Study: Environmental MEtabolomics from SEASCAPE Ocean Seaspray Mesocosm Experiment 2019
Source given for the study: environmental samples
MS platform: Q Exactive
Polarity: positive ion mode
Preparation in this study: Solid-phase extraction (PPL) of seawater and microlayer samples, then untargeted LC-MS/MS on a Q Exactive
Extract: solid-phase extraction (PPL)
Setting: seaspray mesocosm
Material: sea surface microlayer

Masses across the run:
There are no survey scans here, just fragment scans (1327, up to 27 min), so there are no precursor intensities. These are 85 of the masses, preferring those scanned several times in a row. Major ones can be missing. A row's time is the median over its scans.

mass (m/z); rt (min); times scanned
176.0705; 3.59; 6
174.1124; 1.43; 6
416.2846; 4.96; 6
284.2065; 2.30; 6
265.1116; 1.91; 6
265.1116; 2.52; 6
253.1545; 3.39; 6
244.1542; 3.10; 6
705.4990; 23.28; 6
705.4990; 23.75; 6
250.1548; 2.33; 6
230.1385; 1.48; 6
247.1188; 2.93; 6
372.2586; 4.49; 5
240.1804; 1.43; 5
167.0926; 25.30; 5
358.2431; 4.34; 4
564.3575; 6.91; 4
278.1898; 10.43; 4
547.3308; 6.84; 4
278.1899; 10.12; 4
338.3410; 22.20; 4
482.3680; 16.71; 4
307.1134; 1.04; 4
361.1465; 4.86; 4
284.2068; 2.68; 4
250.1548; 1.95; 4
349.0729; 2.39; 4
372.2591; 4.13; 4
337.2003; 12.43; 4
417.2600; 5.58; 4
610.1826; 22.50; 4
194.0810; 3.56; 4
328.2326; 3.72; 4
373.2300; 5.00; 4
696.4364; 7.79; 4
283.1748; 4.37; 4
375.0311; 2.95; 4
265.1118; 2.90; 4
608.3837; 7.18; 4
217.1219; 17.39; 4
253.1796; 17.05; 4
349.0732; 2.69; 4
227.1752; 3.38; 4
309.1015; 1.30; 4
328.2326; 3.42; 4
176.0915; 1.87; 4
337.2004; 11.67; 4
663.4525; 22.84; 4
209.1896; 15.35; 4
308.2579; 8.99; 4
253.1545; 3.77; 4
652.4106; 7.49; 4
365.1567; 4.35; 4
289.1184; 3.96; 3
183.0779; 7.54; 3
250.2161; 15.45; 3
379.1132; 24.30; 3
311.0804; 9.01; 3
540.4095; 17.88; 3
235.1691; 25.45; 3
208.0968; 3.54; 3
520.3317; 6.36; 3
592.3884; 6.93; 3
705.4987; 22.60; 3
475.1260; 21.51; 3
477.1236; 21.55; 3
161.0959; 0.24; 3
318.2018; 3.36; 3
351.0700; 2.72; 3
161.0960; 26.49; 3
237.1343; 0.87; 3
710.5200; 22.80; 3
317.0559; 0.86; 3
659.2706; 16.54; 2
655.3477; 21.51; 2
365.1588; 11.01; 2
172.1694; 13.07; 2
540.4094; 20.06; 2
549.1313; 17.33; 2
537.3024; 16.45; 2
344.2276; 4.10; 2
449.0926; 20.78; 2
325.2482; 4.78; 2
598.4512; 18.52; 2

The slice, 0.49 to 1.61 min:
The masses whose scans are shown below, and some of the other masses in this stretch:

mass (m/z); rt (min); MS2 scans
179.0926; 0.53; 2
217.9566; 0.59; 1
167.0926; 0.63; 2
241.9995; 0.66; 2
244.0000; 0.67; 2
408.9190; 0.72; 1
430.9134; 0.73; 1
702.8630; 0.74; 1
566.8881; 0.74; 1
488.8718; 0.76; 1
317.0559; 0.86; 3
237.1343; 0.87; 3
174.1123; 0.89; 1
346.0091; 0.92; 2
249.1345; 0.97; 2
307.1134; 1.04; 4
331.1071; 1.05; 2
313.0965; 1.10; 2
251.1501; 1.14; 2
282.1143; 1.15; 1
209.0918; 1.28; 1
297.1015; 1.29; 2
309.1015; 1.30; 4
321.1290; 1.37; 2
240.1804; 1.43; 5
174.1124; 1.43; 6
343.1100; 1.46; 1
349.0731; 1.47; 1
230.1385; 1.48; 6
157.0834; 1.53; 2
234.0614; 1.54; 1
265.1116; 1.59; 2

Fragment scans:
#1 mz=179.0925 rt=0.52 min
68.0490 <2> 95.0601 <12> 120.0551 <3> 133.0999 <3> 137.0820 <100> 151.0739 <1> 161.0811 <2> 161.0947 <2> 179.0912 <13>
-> Composition C8H11N4O+; not identified further. Estimated probability 1.00.
Assigned peaks: 179.0912 = C8H11N4O+ precursor; 137.0820 = C6H9N4+ (loss of C2H2O); 95.0601 = C5H7N2+ (loss of C3H4N2O)

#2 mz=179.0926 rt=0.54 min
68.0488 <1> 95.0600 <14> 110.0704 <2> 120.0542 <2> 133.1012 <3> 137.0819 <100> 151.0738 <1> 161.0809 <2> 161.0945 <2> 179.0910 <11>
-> Composition C8H11N4O+; not identified further. Estimated probability 1.00.
Assigned peaks: 179.0910 = C8H11N4O+ precursor; 137.0819 = C6H9N4+ (loss of C2H2O); 95.0600 = C5H7N2+ (loss of C3H4N2O)

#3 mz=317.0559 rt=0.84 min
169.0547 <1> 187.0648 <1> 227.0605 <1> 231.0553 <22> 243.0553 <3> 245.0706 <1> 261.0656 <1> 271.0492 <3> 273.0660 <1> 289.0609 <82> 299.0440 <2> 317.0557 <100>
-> Losses from the precursor: CO to 289.0609, C3H2O3 to 231.0553.

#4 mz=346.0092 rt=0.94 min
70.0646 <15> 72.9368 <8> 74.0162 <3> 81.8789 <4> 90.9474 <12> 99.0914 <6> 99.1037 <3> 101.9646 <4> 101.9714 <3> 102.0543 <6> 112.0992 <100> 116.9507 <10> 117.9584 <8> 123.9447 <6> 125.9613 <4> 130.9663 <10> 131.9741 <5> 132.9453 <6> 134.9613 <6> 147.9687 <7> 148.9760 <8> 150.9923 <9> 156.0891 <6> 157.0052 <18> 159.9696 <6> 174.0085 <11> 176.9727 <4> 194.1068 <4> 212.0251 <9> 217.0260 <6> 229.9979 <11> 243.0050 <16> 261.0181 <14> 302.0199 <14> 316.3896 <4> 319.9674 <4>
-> Reads as iron adduct ion (FeC10H14N2O8+). Estimated probability 0.63.

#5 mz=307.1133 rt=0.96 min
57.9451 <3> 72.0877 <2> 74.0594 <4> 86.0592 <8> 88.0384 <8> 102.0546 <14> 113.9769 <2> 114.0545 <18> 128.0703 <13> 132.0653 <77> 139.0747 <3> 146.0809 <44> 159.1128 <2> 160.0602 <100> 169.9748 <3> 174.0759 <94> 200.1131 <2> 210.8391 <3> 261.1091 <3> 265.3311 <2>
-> C11H19N2O8+; most likely C11H18N2O8 as [M+H]+. No structure assigned. Estimated probability 1.00. Class: Carboxylic acids and derivatives.
Assigned peaks: 174.0759 = C7H12NO4+ (loss of C4H7NO4); 160.0602 = C6H10NO4+ (loss of C5H9NO4); 146.0809 = C6H12NO3+ (loss of C5H7NO5); 132.0653 = C5H10NO3+ (loss of C6H9NO5); 128.0703 = C6H10NO2+ (loss of C5H9NO6); 114.0545 = C5H8NO2+ (loss of C6H11NO6); 102.0546 = C4H8NO2+; 88.0384 = C3H6NO2+; 86.0592 = C4H8NO+; 74.0594 = C3H8NO+
Chance of each structure for C11H18N2O8 [M+H]+: CC(C(=O)O)N(CCN(CC(=O)O)CC(=O)O)CC(=O)O 14%; COC(=O)CN(CCN(CC(=O)O)CC(=O)O)CC(=O)O (in silico) 4%; CC(CN(CC(=O)O)CC(=O)O)N(CC(=O)O)CC(=O)O 3%; other 79%

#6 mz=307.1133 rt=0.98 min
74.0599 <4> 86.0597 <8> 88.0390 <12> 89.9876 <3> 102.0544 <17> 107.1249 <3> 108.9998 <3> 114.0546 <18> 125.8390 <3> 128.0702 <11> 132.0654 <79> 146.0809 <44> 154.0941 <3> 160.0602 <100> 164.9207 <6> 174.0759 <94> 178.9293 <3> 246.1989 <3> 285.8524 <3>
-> C11H19N2O8+; most likely C11H18N2O8 as [M+H]+. No structure assigned. Estimated probability 1.00. Class: Carboxylic acids and derivatives.
Assigned peaks: 174.0759 = C7H12NO4+ (loss of C4H7NO4); 160.0602 = C6H10NO4+ (loss of C5H9NO4); 146.0809 = C6H12NO3+ (loss of C5H7NO5); 132.0654 = C5H10NO3+ (loss of C6H9NO5); 128.0702 = C6H10NO2+ (loss of C5H9NO6); 114.0546 = C5H8NO2+ (loss of C6H11NO6); 102.0544 = C4H8NO2+; 88.0390 = C3H6NO2+; 86.0597 = C4H8NO+; 74.0599 = C3H8NO+
Chance of each structure for C11H18N2O8 [M+H]+: CC(C(=O)O)N(CCN(CC(=O)O)CC(=O)O)CC(=O)O 14%; COC(=O)CN(CCN(CC(=O)O)CC(=O)O)CC(=O)O (in silico) 4%; CC(CN(CC(=O)O)CC(=O)O)N(CC(=O)O)CC(=O)O 3%; other 79%

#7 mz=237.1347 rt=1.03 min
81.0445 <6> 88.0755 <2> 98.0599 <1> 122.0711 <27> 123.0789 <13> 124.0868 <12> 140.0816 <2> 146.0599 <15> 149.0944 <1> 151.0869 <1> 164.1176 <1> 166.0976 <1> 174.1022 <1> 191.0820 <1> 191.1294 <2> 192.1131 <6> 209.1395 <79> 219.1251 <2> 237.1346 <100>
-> C11H17N4O2+; most likely C11H16N4O2 as [M+H]+. No structure assigned. Estimated probability 0.87.
Assigned peaks: 237.1346 = C11H17N4O2+ precursor; 209.1395 = C10H17N4O+ (loss of CO); 192.1131 = C10H14N3O+ (loss of CH3NO); 146.0599 = C9H8NO+ (loss of C2H9N3O); 124.0868 = C6H10N3+ (loss of C5H7NO2); 123.0789 = C6H9N3+•; 122.0711 = C6H8N3+ (loss of C5H9NO2); 81.0445 = C4H5N2+ (loss of C7H12N2O2)
Chance of each structure for C11H16N4O2 [M+H]+: CC(=O)C(C)N(C=O)Cc1cnc(C)nc1N (in silico) 16%; CC(=CCO)N(C=O)Cc1cnc(C)nc1N (in silico) 4%; other 80%

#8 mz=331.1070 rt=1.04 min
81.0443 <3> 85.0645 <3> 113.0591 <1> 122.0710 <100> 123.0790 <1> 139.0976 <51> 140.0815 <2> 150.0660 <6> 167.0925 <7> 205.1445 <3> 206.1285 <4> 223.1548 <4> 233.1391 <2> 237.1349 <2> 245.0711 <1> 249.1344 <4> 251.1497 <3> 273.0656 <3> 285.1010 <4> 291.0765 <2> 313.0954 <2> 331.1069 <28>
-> C12H19N4O5S+; most likely C12H18N4O5S as [M+H]+. No structure assigned. This scan alone may not settle the call. Estimated probability 0.89.
Assigned peaks: 331.1069 = C12H19N4O5S+ precursor; 285.1010 = C11H17N4O3S+ (loss of CH2O2); 223.1548 = C11H19N4O+ (loss of CO4S); 206.1285 = C11H16N3O+ (loss of CH3NO4S); 167.0925 = C7H11N4O+ (loss of C5H8O4S); 150.0660 = C7H8N3O+ (loss of C5H11NO4S); 139.0976 = C6H11N4+ (loss of C6H8O5S); 122.0710 = C6H8N3+
Chance of each structure for C12H18N4O5S [M+H]+: CC(=C(CCO)S(=O)(=O)O)N(C=O)Cc1cnc(C)nc1N 28%; other 72%

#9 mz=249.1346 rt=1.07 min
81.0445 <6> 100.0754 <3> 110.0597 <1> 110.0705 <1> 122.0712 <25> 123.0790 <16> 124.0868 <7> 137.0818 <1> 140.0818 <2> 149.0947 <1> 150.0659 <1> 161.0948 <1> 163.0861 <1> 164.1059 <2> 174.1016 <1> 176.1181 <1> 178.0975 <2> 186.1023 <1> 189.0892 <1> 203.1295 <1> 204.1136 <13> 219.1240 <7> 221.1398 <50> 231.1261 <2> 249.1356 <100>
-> Losses from the precursor: CO to 221.1398, CH2O to 219.1240, CH3NO to 204.1136. Tentative formulas, best first: C12H17N4O2+, score 0.81. Top candidate: [M+H]+ of C12H16N4O2. Under C12H17N4O2+: assigned ions: 219.1240 C11H15N4O+, 204.1136 C11H14N3O+, 124.0868 C6H10N3+, 122.0712 C6H8N3+, 100.0754 C5H10NO+, 81.0445 C4H5N2+.

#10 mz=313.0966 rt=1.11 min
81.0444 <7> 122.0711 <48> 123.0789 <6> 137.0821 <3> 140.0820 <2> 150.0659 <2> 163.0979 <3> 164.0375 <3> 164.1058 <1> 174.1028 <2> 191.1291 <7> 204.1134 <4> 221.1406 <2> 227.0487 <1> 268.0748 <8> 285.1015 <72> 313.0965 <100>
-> Appears at about the same time as scan 8, and the two masses fit one molecule, C12H18N4O5S, as [M+H]+ there and [M+H-H2O]+ here. The ion is then C12H17N4O4S+.
Assigned peaks: 313.0965 = C12H17N4O4S+ precursor; 285.1015 = C11H17N4O3S+ (loss of CO); 268.0748 = C11H14N3O3S+ (loss of CH3NO); 204.1134 = C11H14N3O+ (loss of CH3NO3S); 191.1291 = C10H15N4+ (loss of C2H2O4S); 164.0375 = C5H10NO3S+ (loss of C7H7N3O); 163.0979 = C8H11N4+ (loss of C4H6O4S); 137.0821 = C6H9N4+ (loss of C6H8O4S); 122.0711 = C6H8N3+ (loss of C6H9NO4S); 81.0444 = C4H5N2+

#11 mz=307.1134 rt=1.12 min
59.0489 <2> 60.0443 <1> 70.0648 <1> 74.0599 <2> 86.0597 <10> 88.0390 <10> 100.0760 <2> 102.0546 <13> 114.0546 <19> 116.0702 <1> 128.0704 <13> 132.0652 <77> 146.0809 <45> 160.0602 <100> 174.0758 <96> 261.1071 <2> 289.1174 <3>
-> C11H19N2O8+; most likely C11H18N2O8 as [M+H]+. No structure assigned. Estimated probability 1.00.
Assigned peaks: 174.0758 = C7H12NO4+ (loss of C4H7NO4); 160.0602 = C6H10NO4+ (loss of C5H9NO4); 146.0809 = C6H12NO3+ (loss of C5H7NO5); 132.0652 = C5H10NO3+ (loss of C6H9NO5); 128.0704 = C6H10NO2+ (loss of C5H9NO6); 114.0546 = C5H8NO2+ (loss of C6H11NO6); 102.0546 = C4H8NO2+; 88.0390 = C3H6NO2+; 86.0597 = C4H8NO+
Chance of each structure for C11H18N2O8 [M+H]+: CC(C(=O)O)N(CCN(CC(=O)O)CC(=O)O)CC(=O)O 14%; COC(=O)CN(CCN(CC(=O)O)CC(=O)O)CC(=O)O (in silico) 4%; CC(CN(CC(=O)O)CC(=O)O)N(CC(=O)O)CC(=O)O 3%; other 79%

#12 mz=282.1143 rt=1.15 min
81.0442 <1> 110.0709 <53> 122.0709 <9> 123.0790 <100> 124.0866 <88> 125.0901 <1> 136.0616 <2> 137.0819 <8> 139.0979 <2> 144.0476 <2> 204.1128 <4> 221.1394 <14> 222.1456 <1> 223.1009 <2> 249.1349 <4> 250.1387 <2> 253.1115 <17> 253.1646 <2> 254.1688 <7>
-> Low-mass fragments fit 137.0819 C6H9N4+.

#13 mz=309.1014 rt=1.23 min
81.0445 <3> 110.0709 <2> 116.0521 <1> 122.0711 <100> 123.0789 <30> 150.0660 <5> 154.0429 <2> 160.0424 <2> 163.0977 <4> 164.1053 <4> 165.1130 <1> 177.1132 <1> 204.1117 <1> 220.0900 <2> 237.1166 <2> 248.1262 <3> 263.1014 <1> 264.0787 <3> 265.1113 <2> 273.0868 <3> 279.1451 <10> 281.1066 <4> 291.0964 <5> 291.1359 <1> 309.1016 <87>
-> Tentatively cycotiamine, CC(=C1CCOC(=O)S1)N(C=O)Cc1cnc(C)nc1N (C13H16N4O3S, [M+H]+). Estimated probability 0.53.
Assigned peaks: 309.1016 = C13H17N4O3S+ precursor; 163.0977 = C8H11N4+ (loss of C5H6O3S); 150.0660 = C7H8N3O+ (loss of C6H9NO2S); 123.0789 = C6H9N3+•; 122.0711 = C6H8N3+ (loss of C7H9NO3S)
Chance of each structure for C13H16N4O3S [M+H]+: cycotiamine, CC(=C1CCOC(=O)S1)N(C=O)Cc1cnc(C)nc1N 53%; other 47%

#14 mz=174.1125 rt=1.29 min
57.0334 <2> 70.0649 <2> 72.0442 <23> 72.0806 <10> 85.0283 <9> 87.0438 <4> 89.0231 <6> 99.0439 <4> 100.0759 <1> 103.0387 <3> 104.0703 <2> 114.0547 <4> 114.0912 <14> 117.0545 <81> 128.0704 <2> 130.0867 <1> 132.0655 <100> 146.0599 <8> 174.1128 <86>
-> C8H16NO3+; most likely C8H15NO3 as [M+H]+. No structure assigned. Estimated probability 0.73.
Assigned peaks: 174.1128 = C8H16NO3+ precursor; 132.0655 = C5H10NO3+ (loss of C3H6); 117.0545 = C5H9O3+ (loss of C3H7N); 114.0912 = C6H12NO+ (loss of C2H4O2); 114.0547 = C5H8NO2+ (loss of C3H8O); 89.0231 = C3H5O3+ (loss of C5H11N); 87.0438 = C4H7O2+ (loss of C4H9NO); 85.0283 = C4H5O2+ (loss of C4H11NO); 72.0806 = C4H10N+ (loss of C4H6O3); 72.0442 = C3H6NO+ (loss of C5H10O2)
Chance of each structure for C8H15NO3 [M+H]+: methyl 2-propan-2-yl-1,2-oxazolidine-5-carboxylate, COC(=O)C1CCN(C(C)C)O1 17%; other 83%

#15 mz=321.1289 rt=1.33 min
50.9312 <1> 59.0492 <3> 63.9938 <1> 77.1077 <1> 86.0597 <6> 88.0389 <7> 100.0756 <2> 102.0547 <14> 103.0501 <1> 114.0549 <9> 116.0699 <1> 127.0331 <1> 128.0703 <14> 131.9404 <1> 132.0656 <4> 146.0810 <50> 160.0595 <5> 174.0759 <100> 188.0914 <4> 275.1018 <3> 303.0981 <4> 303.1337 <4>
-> C12H21N2O8+; most likely C12H20N2O8 as [M+H]+. No structure assigned. Estimated probability 0.99. Class: Carboxylic acids and derivatives.
Assigned peaks: 188.0914 = C8H14NO4+ (loss of C4H7NO4); 174.0759 = C7H12NO4+ (loss of C5H9NO4); 160.0595 = C6H10NO4+ (loss of C6H11NO4); 146.0810 = C6H12NO3+ (loss of C6H9NO5); 132.0656 = C5H10NO3+ (loss of C7H11NO5); 128.0703 = C6H10NO2+ (loss of C6H11NO6); 114.0549 = C5H8NO2+; 102.0547 = C4H8NO2+; 88.0389 = C3H6NO2+; 86.0597 = C4H8NO+
Chance of each structure for C12H20N2O8 [M+H]+: COC(=O)CN(CCN(CC(=O)O)CC(=O)OC)CC(=O)O 15%; CC(C(=O)O)N(CCN(CC(=O)O)C(C)C(=O)O)CC(=O)O 7%; O=C(O)CCN(CCN(CCC(=O)O)CC(=O)O)CC(=O)O 4%; other 74%

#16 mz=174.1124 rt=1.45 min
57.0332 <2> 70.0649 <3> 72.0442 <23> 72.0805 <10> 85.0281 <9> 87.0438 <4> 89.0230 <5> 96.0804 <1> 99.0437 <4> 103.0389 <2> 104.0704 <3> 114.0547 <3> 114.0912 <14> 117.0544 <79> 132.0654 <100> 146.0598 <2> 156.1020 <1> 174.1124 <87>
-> C8H16NO3+; most likely C8H15NO3 as [M+H]+. No structure assigned. Estimated probability 0.73.
Assigned peaks: 174.1124 = C8H16NO3+ precursor; 132.0654 = C5H10NO3+ (loss of C3H6); 117.0544 = C5H9O3+ (loss of C3H7N); 114.0912 = C6H12NO+ (loss of C2H4O2); 99.0437 = C5H7O2+ (loss of C3H9NO); 89.0230 = C3H5O3+ (loss of C5H11N); 85.0281 = C4H5O2+ (loss of C4H11NO); 72.0805 = C4H10N+ (loss of C4H6O3); 72.0442 = C3H6NO+ (loss of C5H10O2)
Chance of each structure for C8H15NO3 [M+H]+: methyl 2-propan-2-yl-1,2-oxazolidine-5-carboxylate, COC(=O)C1CCN(C(C)C)O1 17%; other 83%

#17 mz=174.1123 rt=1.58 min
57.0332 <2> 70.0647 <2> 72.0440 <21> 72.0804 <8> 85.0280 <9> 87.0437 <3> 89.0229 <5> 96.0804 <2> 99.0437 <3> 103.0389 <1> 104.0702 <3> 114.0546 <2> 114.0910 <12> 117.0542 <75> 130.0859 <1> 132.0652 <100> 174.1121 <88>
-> C8H16NO3+; most likely C8H15NO3 as [M+H]+. No structure assigned. Estimated probability 0.73.
Assigned peaks: 174.1121 = C8H16NO3+ precursor; 132.0652 = C5H10NO3+ (loss of C3H6); 117.0542 = C5H9O3+ (loss of C3H7N); 114.0910 = C6H12NO+ (loss of C2H4O2); 89.0229 = C3H5O3+ (loss of C5H11N); 85.0280 = C4H5O2+ (loss of C4H11NO); 72.0804 = C4H10N+ (loss of C4H6O3); 72.0440 = C3H6NO+ (loss of C5H10O2)
Chance of each structure for C8H15NO3 [M+H]+: methyl 2-propan-2-yl-1,2-oxazolidine-5-carboxylate, COC(=O)C1CCN(C(C)C)O1 17%; other 83%

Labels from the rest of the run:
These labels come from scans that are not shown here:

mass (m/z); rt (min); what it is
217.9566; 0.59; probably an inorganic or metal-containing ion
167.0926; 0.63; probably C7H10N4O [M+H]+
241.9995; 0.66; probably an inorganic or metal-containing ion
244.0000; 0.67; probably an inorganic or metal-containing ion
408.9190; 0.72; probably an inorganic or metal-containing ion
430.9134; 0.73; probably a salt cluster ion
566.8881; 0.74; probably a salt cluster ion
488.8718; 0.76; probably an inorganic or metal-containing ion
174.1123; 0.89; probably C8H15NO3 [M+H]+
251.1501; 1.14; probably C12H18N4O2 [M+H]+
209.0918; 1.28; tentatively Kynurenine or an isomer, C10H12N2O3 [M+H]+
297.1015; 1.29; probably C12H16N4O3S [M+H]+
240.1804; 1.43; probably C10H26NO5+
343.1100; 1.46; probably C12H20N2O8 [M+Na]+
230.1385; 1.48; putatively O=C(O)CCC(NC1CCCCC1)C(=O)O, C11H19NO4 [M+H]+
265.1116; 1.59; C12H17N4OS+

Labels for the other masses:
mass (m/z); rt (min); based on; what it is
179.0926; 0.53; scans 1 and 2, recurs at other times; C8H11N4O+ (perhaps background, or a peak's tail)
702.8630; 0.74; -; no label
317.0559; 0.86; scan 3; no label
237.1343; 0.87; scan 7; probably C11H16N4O2 [M+H]+
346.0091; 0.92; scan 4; probably an iron adduct ion
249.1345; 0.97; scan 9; no label
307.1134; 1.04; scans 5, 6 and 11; probably C11H18N2O8 [M+H]+
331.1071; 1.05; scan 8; probably C12H18N4O5S [M+H]+
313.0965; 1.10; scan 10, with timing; probably [M+H-H2O]+ of the molecule that gives 331.1071 (C12H18N4O5S)
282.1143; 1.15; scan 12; no label
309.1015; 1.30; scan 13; tentatively cycotiamine, C13H16N4O3S [M+H]+
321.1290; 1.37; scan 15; probably C12H20N2O8 [M+H]+
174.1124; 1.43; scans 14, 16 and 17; probably C8H15NO3 [M+H]+
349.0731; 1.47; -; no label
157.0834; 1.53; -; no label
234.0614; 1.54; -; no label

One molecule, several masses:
- At 1.05 min, 2 masses probably come from one molecule, C12H18N4O5S: 331.1071 [M+H]+ and 313.0965 [M+H-H2O]+.